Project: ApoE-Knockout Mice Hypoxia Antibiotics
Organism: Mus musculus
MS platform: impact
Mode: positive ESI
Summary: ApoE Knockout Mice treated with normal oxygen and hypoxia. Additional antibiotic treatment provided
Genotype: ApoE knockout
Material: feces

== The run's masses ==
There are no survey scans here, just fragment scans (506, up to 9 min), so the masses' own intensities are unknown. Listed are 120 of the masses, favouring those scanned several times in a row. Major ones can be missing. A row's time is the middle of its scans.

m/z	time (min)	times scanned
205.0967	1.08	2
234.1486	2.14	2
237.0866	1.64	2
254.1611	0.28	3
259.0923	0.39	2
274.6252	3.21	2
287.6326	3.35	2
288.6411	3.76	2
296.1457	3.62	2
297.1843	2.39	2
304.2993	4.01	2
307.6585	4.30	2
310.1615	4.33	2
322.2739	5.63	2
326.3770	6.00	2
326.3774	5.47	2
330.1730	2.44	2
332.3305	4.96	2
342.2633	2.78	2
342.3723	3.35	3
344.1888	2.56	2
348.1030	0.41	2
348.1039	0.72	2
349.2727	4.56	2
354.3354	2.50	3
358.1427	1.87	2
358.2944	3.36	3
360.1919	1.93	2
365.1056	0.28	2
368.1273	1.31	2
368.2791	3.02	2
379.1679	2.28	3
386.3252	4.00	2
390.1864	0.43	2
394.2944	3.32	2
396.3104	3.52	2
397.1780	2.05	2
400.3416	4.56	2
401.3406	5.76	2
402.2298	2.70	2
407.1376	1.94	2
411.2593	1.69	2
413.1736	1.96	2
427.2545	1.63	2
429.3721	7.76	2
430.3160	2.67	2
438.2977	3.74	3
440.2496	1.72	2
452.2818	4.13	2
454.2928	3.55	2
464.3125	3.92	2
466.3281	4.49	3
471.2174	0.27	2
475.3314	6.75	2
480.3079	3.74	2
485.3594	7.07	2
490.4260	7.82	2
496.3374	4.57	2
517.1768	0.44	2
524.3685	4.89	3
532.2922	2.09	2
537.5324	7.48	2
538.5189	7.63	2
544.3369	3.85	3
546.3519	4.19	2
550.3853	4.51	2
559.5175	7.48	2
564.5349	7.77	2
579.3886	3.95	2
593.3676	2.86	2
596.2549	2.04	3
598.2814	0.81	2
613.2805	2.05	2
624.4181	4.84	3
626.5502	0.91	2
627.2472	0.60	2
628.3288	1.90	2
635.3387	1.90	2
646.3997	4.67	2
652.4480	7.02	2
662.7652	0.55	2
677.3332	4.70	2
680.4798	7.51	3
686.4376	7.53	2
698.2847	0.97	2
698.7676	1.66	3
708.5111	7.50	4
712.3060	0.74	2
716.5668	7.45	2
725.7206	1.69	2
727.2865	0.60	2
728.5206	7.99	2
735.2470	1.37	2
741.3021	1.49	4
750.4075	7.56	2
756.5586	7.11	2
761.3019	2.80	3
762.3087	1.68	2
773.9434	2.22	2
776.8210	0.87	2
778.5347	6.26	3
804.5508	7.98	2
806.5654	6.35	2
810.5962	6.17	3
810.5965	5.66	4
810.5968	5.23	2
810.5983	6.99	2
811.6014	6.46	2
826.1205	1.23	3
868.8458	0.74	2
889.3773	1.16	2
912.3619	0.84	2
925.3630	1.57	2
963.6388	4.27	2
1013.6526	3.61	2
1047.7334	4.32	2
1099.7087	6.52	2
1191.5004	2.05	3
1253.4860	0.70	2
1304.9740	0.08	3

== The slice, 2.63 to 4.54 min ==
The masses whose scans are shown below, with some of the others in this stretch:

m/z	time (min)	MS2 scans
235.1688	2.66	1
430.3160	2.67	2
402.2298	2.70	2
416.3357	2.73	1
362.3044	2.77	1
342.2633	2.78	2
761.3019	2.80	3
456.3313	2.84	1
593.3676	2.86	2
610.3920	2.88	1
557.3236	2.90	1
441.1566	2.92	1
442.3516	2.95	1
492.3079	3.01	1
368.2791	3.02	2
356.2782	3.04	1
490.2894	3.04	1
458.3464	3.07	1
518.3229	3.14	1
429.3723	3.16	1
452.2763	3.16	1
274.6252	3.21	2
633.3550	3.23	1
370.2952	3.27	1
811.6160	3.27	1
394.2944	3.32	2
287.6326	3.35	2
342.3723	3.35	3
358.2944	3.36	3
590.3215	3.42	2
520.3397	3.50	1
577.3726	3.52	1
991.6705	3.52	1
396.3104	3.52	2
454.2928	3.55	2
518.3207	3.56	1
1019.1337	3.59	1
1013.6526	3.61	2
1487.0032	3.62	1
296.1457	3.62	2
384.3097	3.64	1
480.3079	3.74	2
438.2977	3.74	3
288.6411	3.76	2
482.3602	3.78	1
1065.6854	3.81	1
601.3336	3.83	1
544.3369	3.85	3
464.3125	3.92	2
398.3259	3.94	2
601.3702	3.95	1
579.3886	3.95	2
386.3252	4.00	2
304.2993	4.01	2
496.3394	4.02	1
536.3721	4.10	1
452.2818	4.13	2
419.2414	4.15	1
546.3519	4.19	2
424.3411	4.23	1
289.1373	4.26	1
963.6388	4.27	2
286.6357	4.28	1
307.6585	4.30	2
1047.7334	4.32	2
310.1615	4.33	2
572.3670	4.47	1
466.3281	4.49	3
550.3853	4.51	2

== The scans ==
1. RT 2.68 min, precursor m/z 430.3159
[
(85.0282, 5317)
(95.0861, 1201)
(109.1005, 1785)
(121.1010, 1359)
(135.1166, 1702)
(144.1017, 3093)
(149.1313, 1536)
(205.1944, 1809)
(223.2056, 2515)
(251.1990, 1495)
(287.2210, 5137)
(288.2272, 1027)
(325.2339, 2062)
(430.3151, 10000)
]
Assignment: Level 3: CAR 16:1;O2 | C23H43NO6 | [M+H]+.
Annotated peaks: 430.3151 precursor; 287.2210 C16H31O4+; 251.1990 C16H27O2+; 223.2056 C15H27O+; 205.1944 C15H25+; 149.1313 C11H17+; 144.1017 C7H14NO2+; 135.1166 C10H15+; 121.1010 C9H13+; 109.1005 C8H13+; 95.0861 C7H11+; 85.0282 C4H5O2+

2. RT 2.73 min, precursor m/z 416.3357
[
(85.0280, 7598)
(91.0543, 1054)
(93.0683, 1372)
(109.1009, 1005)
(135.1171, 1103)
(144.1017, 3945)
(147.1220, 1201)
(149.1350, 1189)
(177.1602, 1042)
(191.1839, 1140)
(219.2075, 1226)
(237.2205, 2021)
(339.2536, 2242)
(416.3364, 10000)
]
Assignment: [M+H]+ of CAR 16:0;O, C23H45NO5 (rule-based lipid annotation).
Annotated peaks: 416.3364 precursor; 339.2536 C20H35O4+; 237.2205 C16H29O+; 144.1017 C7H14NO2+; 135.1171 C10H15+; 109.1009 C8H13+; 91.0543 C7H7+; 85.0280 C4H5O2+

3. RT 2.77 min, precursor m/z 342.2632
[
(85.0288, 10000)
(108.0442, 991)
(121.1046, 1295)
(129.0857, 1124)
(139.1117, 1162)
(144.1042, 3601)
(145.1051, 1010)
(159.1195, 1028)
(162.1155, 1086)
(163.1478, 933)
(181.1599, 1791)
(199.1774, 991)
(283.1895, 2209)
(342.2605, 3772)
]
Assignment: The ion is C19H36NO4+.
Annotated peaks: 342.2605 precursor; 283.1895 C16H27O4+; 163.1478 C12H19+; 139.1117 C9H15O+; 108.0442 C6H6NO+; 85.0288 C4H5O2+

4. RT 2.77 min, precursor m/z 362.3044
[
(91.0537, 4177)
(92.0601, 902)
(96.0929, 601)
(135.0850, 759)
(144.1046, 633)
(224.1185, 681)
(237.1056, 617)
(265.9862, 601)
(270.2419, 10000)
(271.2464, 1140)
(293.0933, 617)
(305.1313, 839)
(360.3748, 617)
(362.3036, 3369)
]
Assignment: The ion is C23H40NO2+.
Annotated peaks: 362.3036 precursor; 270.2419 C16H32NO2+; 91.0537 C7H7+

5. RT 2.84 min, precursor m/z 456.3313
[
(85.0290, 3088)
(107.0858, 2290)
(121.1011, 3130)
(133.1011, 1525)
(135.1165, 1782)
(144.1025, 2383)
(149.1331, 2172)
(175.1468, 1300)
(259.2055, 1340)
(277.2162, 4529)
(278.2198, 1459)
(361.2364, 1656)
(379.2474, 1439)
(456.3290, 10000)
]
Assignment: Fragments are those of a acylcarnitine. Mass fits CAR 18:2;O2, C25H45NO6, as [M+H]+.
Annotated peaks: 456.3290 precursor; 379.2474 C22H35O5+; 361.2364 C22H33O4+; 277.2162 C18H29O2+; 175.1468 C13H19+; 149.1331 C11H17+; 144.1025 C7H14NO2+; 135.1165 C10H15+; 133.1011 C10H13+; 121.1011 C9H13+; 107.0858 C8H11+; 85.0290 C4H5O2+

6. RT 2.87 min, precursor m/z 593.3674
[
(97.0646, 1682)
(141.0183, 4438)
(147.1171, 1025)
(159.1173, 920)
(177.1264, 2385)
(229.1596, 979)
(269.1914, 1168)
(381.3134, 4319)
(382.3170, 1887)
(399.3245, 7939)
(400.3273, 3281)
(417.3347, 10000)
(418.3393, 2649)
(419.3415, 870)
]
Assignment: Ion C33H53O9+, likely [M+H]+ of C33H52O9; structure open. Likely class: Steroids and steroid derivatives.
Annotated peaks: 417.3347 C27H45O3+; 399.3245 C27H43O2+; 381.3134 C27H41O+; 269.1914 C19H25O+; 229.1596 C16H21O+; 177.1264 C12H17O+; 159.1173 C12H15+; 147.1171 C11H15+; 141.0183 C6H5O4+; 97.0646 C6H9O+

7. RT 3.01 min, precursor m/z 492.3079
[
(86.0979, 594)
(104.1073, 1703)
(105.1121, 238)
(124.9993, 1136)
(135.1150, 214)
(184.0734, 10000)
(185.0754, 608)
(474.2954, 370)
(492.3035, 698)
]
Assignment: [M+H]+ of LPC 16:2, C24H46NO7P (rule-based lipid annotation). The chain is known only by its carbons and double bonds.
Annotated peaks: 492.3035 precursor; 184.0734 C5H15NO4P+; 124.9993 C2H6O4P+; 104.1073 C5H14NO+

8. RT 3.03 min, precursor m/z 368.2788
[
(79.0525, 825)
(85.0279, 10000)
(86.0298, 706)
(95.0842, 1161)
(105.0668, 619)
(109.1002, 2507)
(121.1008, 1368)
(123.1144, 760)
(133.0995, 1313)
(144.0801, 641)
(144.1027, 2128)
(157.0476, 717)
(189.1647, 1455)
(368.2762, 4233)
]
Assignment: The ion is C21H38NO4+.
Annotated peaks: 368.2762 precursor; 189.1647 C14H21+; 144.1027 C7H14NO2+; 144.0801 C10H10N+; 121.1008 C9H13+; 109.1002 C8H13+; 95.0842 C7H11+; 85.0279 C4H5O2+

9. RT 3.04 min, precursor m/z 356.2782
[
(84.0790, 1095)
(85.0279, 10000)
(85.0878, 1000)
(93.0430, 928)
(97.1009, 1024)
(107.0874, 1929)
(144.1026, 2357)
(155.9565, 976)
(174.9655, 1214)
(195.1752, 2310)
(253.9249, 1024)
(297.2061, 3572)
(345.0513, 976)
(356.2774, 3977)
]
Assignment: acylcarnitine; CAR 13:1; C20H37NO4; [M+H]+.
Annotated peaks: 356.2774 precursor; 297.2061 C17H29O4+; 195.1752 C13H23O+; 144.1026 C7H14NO2+; 97.1009 C7H13+; 85.0279 C4H5O2+

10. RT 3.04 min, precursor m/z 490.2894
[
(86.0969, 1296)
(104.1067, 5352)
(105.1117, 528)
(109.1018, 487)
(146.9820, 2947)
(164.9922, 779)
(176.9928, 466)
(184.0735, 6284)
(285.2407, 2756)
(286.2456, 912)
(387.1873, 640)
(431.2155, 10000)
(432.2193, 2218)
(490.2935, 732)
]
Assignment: Tentative: LPC 14:0 (C22H46NO7P, [M+Na]+).
Annotated peaks: 490.2935 precursor; 431.2155 C19H37NaO7P+; 387.1873 C17H33NaO6P+; 285.2407 C17H33O3+; 176.9928 C3H7NaO5P+; 146.9820 C2H5NaO4P+; 109.1018 C8H13+; 104.1067 C5H14NO+; 86.0969 C5H12N+

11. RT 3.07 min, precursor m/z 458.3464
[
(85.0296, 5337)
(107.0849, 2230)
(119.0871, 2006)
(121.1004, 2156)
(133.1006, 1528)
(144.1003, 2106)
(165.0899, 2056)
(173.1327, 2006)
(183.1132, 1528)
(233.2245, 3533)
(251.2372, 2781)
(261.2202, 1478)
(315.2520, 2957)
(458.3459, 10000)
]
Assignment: Fragments are those of a acylcarnitine. Mass fits CAR 18:1;O2, C25H47NO6, as [M+H]+.
Annotated peaks: 458.3459 precursor; 315.2520 C18H35O4+; 251.2372 C17H31O+; 233.2245 C17H29+; 173.1327 C13H17+; 165.0899 C10H13O2+; 133.1006 C10H13+; 121.1004 C9H13+; 107.0849 C8H11+

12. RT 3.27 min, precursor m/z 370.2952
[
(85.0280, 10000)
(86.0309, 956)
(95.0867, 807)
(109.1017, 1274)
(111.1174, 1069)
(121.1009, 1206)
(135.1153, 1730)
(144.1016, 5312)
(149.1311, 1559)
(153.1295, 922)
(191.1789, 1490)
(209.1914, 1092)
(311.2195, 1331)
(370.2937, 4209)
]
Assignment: [M+H]+ of CAR 14:1, C21H39NO4 (rule-based lipid annotation).
Annotated peaks: 370.2937 precursor; 311.2195 C18H31O4+; 191.1789 C14H23+; 149.1311 C11H17+; 144.1016 C7H14NO2+; 121.1009 C9H13+; 111.1174 C8H15+; 109.1017 C8H13+; 85.0280 C4H5O2+

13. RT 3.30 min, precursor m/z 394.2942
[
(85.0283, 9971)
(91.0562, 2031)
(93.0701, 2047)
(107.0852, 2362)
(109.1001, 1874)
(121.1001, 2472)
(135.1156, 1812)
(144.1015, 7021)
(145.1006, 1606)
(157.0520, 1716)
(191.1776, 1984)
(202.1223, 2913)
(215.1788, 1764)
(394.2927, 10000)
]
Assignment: The ion is C23H40NO4+.
Annotated peaks: 394.2927 precursor; 215.1788 C16H23+; 202.1223 C13H16NO+; 157.0520 C10H7NO+•; 145.1006 C11H13+; 144.1015 C7H14NO2+; 135.1156 C10H15+; 121.1001 C9H13+; 109.1001 C8H13+; 107.0852 C8H11+; 93.0701 C7H9+; 85.0283 C4H5O2+

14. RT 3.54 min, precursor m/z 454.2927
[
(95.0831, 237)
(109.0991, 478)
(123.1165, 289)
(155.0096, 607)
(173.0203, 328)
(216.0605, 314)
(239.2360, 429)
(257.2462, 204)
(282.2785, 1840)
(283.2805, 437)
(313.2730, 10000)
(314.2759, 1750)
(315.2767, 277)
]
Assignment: [M+H]+ of LPE 16:0, C21H44NO7P (rule-based lipid annotation).
Annotated peaks: 313.2730 C19H37O3+; 282.2785 C18H36NO+; 239.2360 C16H31O+; 155.0096 C3H8O5P+

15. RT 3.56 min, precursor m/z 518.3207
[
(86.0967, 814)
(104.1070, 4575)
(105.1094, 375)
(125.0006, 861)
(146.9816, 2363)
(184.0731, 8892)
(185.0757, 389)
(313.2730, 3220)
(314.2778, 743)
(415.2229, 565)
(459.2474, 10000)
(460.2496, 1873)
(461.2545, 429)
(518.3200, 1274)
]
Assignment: [M+Na]+ of C24H50NO7P. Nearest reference: LPC 16:0; the fit is partial. The spectrum gives chain length, not branching or attachment site.
Annotated peaks: 518.3200 precursor; 459.2474 C21H41NaO7P+; 415.2229 C19H37NaO6P+; 313.2730 C19H37O3+; 146.9816 C2H5NaO4P+; 104.1070 C5H14NO+; 86.0967 C5H12N+

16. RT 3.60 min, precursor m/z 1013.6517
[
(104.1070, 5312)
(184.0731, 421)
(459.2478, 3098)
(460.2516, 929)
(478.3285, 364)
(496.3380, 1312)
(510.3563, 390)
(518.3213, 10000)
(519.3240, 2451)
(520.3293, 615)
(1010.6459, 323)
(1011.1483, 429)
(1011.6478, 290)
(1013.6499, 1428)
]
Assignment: Appears at about the same time as scan 15, and together they fit one molecule, C24H50NO7P, as [M+Na]+ there and [2M+Na]+ here. That would make the ion C48H100N2NaO14P2+.
Annotated peaks: 104.1070 C5H14NO+

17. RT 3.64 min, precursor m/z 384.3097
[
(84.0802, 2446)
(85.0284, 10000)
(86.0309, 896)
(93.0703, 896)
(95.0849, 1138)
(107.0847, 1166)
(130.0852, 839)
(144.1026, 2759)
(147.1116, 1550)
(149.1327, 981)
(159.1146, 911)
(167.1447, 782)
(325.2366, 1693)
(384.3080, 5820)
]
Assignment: Fragments are those of a acylcarnitine. Mass fits CAR 15:1, C22H41NO4, as [M+H]+.
Annotated peaks: 384.3080 precursor; 325.2366 C19H33O4+; 149.1327 C11H17+; 144.1026 C7H14NO2+; 130.0852 C6H12NO2+; 107.0847 C8H11+; 95.0849 C7H11+; 93.0703 C7H9+; 85.0284 C4H5O2+; 84.0802 C5H10N+

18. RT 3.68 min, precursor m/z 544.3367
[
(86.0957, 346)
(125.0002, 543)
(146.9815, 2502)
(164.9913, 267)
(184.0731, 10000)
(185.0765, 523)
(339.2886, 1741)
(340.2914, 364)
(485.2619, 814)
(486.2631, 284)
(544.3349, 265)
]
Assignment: The ion is C26H52NNaO7P+.
Annotated peaks: 544.3349 precursor; 485.2619 C23H43NaO7P+; 146.9815 C2H5NaO4P+

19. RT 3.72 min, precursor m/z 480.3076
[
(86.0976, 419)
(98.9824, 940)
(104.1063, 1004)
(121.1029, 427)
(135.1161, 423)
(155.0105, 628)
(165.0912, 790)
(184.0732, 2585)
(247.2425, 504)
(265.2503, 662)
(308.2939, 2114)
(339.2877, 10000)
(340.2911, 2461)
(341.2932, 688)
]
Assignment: The ion is C23H47NO7P+. Likely class: Glycerophospholipids.
Annotated peaks: 339.2877 C21H39O3+; 308.2939 C20H38NO+; 265.2503 C18H33O+; 247.2425 C18H31+; 184.0732 C5H15NO4P+; 165.0912 C10H13O2+; 155.0105 C3H8O5P+; 135.1161 C10H15+; 104.1063 C5H14NO+

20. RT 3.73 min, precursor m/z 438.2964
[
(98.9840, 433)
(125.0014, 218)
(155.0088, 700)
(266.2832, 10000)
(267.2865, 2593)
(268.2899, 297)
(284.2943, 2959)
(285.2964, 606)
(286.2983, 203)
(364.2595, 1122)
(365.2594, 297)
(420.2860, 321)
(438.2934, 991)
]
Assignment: C21H44NO6P, [M+H]+: LPE O-16:1 or an isomer (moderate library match).
Annotated peaks: 438.2934 precursor; 420.2860 C21H43NO5P+; 364.2595 C18H39NO4P+; 284.2943 C18H38NO+; 266.2832 C18H36N+; 98.9840 H4O4P+

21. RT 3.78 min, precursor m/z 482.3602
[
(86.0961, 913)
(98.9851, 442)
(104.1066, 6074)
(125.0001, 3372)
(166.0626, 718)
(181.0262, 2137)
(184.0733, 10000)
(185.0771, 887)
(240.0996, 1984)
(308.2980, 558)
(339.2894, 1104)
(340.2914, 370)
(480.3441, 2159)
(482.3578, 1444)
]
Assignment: Tentative: LPC O-16:0 (C24H52NO6P, [M+H]+).
Annotated peaks: 482.3578 precursor; 184.0733 C5H15NO4P+; 166.0626 C5H13NO3P+; 125.0001 C2H6O4P+; 104.1066 C5H14NO+; 98.9851 H4O4P+; 86.0961 C5H12N+

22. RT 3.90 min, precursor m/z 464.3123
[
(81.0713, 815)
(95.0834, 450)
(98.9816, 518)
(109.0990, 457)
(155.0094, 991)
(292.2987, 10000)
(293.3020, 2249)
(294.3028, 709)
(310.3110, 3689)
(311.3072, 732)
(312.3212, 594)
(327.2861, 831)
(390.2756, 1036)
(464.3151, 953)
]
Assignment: Ion C23H47NO6P+, likely [M+H]+ of C23H46NO6P; structure open.
Annotated peaks: 464.3151 precursor; 390.2756 C20H41NO4P+; 310.3110 C20H40NO+; 292.2987 C20H38N+; 155.0094 C3H8O5P+
Structure candidates for C23H46NO6P [M+H]+, most likely first: CCCCCC=CCC=CCCCCCCCCNCCOP(=O)(O)OCC(O)CO (in silico), p=0.14; other, p=0.86

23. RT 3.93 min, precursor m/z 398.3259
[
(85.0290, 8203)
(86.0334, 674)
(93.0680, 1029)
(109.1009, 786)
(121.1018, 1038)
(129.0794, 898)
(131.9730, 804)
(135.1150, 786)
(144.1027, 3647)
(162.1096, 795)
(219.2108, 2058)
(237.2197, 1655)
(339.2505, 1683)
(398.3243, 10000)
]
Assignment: [M+H]+ of CAR 16:1, C23H43NO4 (rule-based lipid annotation).
Annotated peaks: 398.3243 precursor; 339.2505 C20H35O4+; 237.2197 C16H29O+; 219.2108 C16H27+; 144.1027 C7H14NO2+; 121.1018 C9H13+; 109.1009 C8H13+; 85.0290 C4H5O2+

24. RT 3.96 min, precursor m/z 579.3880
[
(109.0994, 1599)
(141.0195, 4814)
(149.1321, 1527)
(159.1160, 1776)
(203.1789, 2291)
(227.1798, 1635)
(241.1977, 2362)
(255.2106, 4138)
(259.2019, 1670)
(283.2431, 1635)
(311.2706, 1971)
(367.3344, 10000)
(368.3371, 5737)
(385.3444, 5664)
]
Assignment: The ion is C33H55O8+. Likely class: Steroids and steroid derivatives.
Annotated peaks: 385.3444 C27H45O+; 367.3344 C27H43+; 311.2706 C23H35+; 283.2431 C21H31+; 255.2106 C19H27+; 227.1798 C17H23+; 203.1789 C15H23+; 159.1160 C12H15+; 149.1321 C11H17+

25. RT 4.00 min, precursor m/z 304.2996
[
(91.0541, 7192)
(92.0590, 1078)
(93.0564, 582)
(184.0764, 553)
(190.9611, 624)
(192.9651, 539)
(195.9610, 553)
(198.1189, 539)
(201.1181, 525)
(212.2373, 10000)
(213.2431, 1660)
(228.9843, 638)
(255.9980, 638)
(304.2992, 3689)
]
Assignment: The ion is C21H38N+.
Annotated peaks: 304.2992 precursor; 212.2373 C14H30N+; 91.0541 C7H7+

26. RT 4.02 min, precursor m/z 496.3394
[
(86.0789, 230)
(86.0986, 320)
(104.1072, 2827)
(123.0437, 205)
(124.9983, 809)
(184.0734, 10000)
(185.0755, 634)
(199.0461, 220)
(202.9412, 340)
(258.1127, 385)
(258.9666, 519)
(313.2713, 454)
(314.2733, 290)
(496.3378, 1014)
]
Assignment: Fragments are those of a lysophosphatidylcholine. Mass fits LPC 16:0, C24H50NO7P, as [M+H]+.
Annotated peaks: 496.3378 precursor; 313.2713 C19H37O3+; 184.0734 C5H15NO4P+; 104.1072 C5H14NO+

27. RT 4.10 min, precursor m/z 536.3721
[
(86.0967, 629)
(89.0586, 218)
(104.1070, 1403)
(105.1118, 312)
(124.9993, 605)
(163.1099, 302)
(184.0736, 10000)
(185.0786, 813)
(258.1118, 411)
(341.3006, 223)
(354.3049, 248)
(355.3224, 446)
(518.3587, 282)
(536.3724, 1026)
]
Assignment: Lipid: LPC 19:1 (C27H54NO7P, [M+H]+).
Annotated peaks: 536.3724 precursor; 184.0736 C5H15NO4P+; 124.9993 C2H6O4P+; 104.1070 C5H14NO+; 86.0967 C5H12N+

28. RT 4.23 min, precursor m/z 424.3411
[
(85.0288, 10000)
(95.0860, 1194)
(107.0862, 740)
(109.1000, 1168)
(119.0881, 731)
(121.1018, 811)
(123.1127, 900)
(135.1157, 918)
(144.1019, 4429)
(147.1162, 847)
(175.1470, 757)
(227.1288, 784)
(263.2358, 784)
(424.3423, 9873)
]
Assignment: Ion C25H46NO4+, likely [M]+ of C25H46NO4; structure open.
Annotated peaks: 424.3423 precursor; 263.2358 C18H31O+; 227.1288 C12H19O4+; 175.1470 C13H19+; 147.1162 C11H15+; 144.1019 C7H14NO2+; 135.1157 C10H15+; 121.1018 C9H13+; 109.1000 C8H13+; 107.0862 C8H11+; 95.0860 C7H11+; 85.0288 C4H5O2+

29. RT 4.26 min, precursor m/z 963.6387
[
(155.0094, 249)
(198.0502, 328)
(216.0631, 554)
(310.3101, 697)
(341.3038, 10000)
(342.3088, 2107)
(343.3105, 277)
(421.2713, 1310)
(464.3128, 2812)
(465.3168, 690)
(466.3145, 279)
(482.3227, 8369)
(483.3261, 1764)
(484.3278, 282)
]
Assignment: The ion is C46H97N2O14P2+.
Annotated peaks: 341.3038 C21H41O3+; 310.3101 C20H40NO+; 216.0631 C5H15NO6P+

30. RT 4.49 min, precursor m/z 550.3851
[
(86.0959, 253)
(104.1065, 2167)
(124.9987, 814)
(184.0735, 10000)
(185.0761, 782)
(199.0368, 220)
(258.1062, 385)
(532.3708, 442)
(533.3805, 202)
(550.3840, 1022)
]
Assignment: Fragments are those of a lysophosphatidylcholine. Mass fits LPC 20:1, C28H56NO7P, as [M+H]+. Double-bond position and branching are not determined.
Annotated peaks: 550.3840 precursor; 184.0735 C5H15NO4P+; 124.9987 C2H6O4P+; 104.1065 C5H14NO+

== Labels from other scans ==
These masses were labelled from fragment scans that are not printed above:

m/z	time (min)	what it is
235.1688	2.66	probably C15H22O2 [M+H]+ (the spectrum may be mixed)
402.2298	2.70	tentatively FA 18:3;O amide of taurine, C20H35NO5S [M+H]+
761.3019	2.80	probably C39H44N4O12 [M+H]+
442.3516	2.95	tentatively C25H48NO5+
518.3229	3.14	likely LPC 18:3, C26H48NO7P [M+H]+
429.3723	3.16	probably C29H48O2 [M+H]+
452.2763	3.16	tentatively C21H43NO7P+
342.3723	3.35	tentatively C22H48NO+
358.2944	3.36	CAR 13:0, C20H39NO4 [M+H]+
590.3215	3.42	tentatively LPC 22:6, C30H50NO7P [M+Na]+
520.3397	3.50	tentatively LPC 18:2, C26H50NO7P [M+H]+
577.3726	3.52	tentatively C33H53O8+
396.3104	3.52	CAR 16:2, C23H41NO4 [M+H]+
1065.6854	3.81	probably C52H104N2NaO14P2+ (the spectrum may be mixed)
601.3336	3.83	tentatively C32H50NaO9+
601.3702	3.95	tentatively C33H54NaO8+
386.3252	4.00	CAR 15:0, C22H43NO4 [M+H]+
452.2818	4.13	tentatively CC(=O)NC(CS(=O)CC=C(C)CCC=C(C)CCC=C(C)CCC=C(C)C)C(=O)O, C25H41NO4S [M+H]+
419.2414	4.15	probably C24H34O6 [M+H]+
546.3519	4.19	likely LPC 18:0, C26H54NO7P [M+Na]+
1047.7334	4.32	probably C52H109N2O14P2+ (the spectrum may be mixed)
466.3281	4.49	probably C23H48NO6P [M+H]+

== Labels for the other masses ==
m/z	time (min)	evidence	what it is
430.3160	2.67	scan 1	CAR 16:1;O2, C23H43NO6 [M+H]+
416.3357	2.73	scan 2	CAR 16:0;O, C23H45NO5 [M+H]+
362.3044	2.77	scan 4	C23H40NO2+
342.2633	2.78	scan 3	C19H36NO4+
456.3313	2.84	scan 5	CAR 18:2;O2, C25H45NO6 [M+H]+
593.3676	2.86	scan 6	probably C33H52O9 [M+H]+
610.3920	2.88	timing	probably [M+NH4]+ of the molecule that gives 593.3676 (C33H52O9)
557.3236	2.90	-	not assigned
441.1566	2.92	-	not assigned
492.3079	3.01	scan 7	LPC 16:2, C24H46NO7P [M+H]+
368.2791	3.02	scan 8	C21H38NO4+
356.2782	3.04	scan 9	CAR 13:1, C20H37NO4 [M+H]+
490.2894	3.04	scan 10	tentatively LPC 14:0 or an isomer, C22H46NO7P [M+Na]+
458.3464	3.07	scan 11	CAR 18:1;O2, C25H47NO6 [M+H]+
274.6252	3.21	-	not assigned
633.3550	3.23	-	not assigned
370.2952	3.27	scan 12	CAR 14:1, C21H39NO4 [M+H]+
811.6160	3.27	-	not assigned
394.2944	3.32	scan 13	C23H40NO4+
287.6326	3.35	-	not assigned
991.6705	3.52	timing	probably [2M+H]+ of the molecule that gives 518.3207 (tentatively LPC 16:0 or an isomer)
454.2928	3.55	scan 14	LPE 16:0, C21H44NO7P [M+H]+
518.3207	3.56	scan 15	tentatively LPC 16:0 or an isomer, C24H50NO7P [M+Na]+
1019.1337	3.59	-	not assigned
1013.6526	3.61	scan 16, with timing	probably [2M+Na]+ of the molecule that gives 518.3207 (tentatively LPC 16:0 or an isomer)
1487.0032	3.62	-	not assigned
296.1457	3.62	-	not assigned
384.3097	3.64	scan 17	CAR 15:1, C22H41NO4 [M+H]+
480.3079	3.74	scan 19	C23H47NO7P+
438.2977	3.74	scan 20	tentatively LPE O-16:1 or an isomer, C21H44NO6P [M+H]+
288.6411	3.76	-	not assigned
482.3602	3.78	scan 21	tentatively LPC O-16:0 or an isomer, C24H52NO6P [M+H]+
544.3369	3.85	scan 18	C26H52NNaO7P+
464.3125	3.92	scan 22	probably C23H46NO6P [M+H]+
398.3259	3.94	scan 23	CAR 16:1, C23H43NO4 [M+H]+
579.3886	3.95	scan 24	C33H55O8+
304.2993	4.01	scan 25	C21H38N+
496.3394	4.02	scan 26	LPC 16:0, C24H50NO7P [M+H]+
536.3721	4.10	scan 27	LPC 19:1, C27H54NO7P [M+H]+
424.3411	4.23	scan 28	probably C25H46NO4 [M]+
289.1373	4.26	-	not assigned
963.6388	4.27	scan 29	C46H97N2O14P2+
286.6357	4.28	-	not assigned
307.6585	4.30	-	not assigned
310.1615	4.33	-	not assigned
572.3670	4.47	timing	probably [M+Na]+ of the molecule that gives 550.3853 (LPC 20:1)
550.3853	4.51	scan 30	LPC 20:1, C28H56NO7P [M+H]+

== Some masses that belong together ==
- At 2.86 min, 2 masses probably come from one molecule, C33H52O9: 593.3676 [M+H]+ and 610.3920 [M+NH4]+.
- At 3.56 min, 3 masses probably come from one molecule, tentatively LPC 16:0 or an isomer (C24H50NO7P): 518.3207 [M+Na]+, 991.6705 [2M+H]+ and 1013.6526 [2M+Na]+.
- At 4.51 min, 2 masses probably come from one molecule, LPC 20:1 (C28H56NO7P): 550.3853 [M+H]+ and 572.3670 [M+Na]+.